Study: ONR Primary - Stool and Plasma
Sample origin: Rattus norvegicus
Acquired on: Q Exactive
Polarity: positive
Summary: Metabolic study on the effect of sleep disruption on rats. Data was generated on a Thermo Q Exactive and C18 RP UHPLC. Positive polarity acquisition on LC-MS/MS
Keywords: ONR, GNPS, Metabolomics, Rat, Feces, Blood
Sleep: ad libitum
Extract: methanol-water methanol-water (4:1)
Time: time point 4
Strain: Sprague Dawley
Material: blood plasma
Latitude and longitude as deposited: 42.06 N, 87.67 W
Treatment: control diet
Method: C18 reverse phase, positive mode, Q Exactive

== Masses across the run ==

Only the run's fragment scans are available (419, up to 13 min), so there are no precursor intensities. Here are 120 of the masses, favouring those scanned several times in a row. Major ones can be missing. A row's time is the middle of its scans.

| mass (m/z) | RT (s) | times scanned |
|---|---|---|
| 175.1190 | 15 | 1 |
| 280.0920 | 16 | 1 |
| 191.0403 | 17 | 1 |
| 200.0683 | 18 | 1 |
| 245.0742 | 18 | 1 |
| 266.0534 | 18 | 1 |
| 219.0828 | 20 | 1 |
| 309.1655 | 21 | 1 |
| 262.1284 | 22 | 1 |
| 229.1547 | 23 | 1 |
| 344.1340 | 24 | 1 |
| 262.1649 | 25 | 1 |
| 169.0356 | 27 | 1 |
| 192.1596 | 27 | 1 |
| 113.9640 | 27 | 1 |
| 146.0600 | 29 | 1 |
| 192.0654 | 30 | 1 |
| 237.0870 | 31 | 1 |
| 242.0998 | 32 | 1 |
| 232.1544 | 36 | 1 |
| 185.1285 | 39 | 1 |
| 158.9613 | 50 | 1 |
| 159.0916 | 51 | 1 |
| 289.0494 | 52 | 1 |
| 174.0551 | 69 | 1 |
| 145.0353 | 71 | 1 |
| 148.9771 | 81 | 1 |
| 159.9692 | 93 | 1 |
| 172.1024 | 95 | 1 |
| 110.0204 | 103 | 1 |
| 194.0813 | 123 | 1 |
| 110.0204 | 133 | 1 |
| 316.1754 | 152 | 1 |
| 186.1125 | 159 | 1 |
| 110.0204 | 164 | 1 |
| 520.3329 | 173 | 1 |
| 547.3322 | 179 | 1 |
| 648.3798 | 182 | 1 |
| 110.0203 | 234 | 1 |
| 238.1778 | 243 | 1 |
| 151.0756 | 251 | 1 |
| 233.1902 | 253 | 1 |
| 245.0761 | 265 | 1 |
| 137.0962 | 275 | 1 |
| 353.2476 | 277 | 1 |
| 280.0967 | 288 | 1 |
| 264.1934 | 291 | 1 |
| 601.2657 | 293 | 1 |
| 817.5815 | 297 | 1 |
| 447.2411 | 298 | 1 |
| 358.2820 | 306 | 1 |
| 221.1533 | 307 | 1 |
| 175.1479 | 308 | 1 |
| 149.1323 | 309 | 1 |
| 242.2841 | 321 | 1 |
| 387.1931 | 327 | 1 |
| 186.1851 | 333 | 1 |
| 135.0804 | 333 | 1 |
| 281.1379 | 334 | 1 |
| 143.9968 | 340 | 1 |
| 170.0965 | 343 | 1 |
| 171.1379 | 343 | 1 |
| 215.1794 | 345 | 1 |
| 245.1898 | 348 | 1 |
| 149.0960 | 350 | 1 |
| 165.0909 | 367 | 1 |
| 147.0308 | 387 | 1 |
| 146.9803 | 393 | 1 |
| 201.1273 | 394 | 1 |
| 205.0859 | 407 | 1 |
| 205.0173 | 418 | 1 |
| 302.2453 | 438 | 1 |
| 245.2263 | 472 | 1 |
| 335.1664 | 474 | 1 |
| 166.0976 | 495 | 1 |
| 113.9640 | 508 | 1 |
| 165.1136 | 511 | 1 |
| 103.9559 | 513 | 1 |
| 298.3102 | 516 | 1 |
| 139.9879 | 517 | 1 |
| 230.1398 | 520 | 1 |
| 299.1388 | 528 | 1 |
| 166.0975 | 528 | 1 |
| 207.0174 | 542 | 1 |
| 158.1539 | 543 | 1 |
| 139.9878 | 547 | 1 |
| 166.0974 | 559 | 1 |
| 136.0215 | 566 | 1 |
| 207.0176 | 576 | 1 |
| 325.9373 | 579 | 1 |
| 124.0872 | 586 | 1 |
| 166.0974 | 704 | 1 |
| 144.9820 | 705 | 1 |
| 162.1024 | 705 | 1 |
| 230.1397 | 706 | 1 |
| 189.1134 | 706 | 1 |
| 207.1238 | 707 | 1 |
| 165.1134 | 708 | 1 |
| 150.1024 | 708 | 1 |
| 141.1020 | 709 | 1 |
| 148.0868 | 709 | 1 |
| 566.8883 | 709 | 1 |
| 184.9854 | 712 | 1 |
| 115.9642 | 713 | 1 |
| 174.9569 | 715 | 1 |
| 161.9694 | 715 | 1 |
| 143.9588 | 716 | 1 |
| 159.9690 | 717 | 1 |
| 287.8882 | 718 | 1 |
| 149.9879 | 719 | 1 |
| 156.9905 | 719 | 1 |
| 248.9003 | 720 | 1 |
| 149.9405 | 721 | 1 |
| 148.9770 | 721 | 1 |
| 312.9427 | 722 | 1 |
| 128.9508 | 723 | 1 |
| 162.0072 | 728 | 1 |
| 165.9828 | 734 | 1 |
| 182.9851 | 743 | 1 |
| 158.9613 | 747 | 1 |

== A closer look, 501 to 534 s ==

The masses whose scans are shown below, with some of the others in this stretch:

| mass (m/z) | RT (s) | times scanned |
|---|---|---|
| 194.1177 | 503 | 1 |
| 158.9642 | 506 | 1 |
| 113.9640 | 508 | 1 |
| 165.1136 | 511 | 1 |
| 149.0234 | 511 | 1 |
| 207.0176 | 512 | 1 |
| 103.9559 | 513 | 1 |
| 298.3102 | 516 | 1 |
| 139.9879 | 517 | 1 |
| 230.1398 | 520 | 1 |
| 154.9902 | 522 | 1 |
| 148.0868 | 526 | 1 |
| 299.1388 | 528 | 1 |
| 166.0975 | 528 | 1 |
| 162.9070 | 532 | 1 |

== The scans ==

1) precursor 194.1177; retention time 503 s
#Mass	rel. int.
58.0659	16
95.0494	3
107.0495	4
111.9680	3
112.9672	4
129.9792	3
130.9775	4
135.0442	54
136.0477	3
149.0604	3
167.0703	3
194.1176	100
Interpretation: [M]+ of C11H16NO2; best candidate, uncertain: (4-carboxyphenyl)methyl-trimethylazanium, C[N+](C)(C)Cc1ccc(C(=O)O)cc1.
Peak assignments: 58.0659 C3H8N+ loss of C8H8O2; 95.0494 C6H7O+ loss of C5H9NO; 107.0495 C7H7O+ loss of C4H9NO; 135.0442 C8H7O2+ loss of C3H9N; 149.0604 C9H9O2+ loss of C2H7N; 194.1176 C11H16NO2+ (precursor)
Structure candidates for C11H16NO2 [M]+, most likely first: (4-carboxyphenyl)methyl-trimethylazanium, C[N+](C)(C)Cc1ccc(C(=O)O)cc1 (0.57); (3-carboxyphenyl)methyl-trimethylazanium, C[N+](C)(C)Cc1cccc(C(=O)O)c1 (0.06); other (0.37)

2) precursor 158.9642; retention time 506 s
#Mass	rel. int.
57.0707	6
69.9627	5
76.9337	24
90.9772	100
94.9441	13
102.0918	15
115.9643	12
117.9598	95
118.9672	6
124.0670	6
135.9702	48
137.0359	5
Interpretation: Reads as salt cluster ion.

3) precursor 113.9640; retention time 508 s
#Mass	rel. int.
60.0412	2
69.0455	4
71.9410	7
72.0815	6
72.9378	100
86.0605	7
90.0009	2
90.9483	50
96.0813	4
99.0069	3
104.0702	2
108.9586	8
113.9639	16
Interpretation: Reads as iron adduct ion (FeC2H4NO+).

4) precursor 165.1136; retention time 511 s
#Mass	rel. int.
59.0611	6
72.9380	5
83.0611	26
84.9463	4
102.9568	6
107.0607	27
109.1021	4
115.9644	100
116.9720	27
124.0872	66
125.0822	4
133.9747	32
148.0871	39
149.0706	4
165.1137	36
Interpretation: Ion formula probably C8H13N4+.

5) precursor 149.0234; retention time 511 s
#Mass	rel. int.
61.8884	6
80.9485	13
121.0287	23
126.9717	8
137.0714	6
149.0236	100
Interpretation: The ion is C8H5O3+.

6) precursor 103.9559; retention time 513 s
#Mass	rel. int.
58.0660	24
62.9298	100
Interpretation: Reads as inorganic or metal-containing ion. A better scan would help confirm this.

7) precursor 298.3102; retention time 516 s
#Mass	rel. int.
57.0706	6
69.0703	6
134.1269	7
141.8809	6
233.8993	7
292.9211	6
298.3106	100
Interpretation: Ion formula probably C19H40NO+.

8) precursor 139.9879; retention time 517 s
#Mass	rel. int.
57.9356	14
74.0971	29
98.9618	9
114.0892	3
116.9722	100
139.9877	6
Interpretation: Reads as inorganic or metal-containing ion.

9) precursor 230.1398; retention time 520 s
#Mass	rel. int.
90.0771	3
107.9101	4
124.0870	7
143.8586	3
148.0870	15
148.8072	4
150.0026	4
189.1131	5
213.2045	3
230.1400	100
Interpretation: Ion formula probably C12H16N5+.
Peak assignments: 124.0870 C6H10N3+ loss of C6H6N2; 148.0870 C8H10N3+ loss of C4H6N2; 189.1131 C10H13N4+ loss of C2H3N; 230.1400 C12H16N5+ (precursor)

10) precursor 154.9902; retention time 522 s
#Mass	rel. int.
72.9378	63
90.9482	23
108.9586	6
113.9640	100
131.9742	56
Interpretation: Reads as inorganic or metal-containing ion.

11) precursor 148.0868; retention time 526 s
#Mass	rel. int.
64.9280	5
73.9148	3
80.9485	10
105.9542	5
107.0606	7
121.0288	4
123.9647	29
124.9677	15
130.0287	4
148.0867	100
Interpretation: Ion formula probably C8H10N3+.

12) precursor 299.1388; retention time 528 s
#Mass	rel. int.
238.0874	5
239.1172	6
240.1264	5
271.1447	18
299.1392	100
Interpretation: Ion C17H19N2O3+, likely [M+H]+ of C17H18N2O3; structure open.
Peak assignments: 238.0874 C15H12NO2+ loss of C2H7NO; 240.1264 C15H16N2O+•; 271.1447 C16H19N2O2+ loss of CO; 299.1392 C17H19N2O3+ (precursor)

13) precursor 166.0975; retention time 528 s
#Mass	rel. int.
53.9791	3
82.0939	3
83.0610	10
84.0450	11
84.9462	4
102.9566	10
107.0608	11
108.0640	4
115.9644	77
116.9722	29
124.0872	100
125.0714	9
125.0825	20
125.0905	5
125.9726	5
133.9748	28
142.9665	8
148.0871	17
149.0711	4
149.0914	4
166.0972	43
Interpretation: The ion is C8H12N3O+. A better scan would help confirm this.

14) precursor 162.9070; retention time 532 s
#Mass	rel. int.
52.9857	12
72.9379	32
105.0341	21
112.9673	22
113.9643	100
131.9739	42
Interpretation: Reads as inorganic or metal-containing ion.

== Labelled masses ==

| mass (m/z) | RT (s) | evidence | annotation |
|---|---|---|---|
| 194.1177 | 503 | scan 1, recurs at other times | tentatively (4-carboxyphenyl)methyl-trimethylazanium, C11H16NO2 [M]+, usually a lab contaminant (perhaps background, or a peak's tail) |
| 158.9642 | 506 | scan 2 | probably a salt cluster ion |
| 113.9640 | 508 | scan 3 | probably an iron adduct ion |
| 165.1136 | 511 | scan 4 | tentatively C8H13N4+ |
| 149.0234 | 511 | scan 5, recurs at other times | probably C8H5O3+ (perhaps background, or a peak's tail) |
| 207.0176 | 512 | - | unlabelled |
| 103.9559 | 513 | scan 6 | probably an inorganic or metal-containing ion |
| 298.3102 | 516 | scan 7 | tentatively C19H40NO+ |
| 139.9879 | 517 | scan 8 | probably an inorganic or metal-containing ion |
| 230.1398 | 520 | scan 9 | tentatively C12H16N5+ |
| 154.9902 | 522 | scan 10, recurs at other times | probably an inorganic or metal-containing ion (perhaps background, or a peak's tail) |
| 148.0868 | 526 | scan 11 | tentatively C8H10N3+ |
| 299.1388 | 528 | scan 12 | probably C17H18N2O3 [M+H]+ |
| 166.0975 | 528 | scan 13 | probably C8H12N3O+ |
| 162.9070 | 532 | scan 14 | probably an inorganic or metal-containing ion |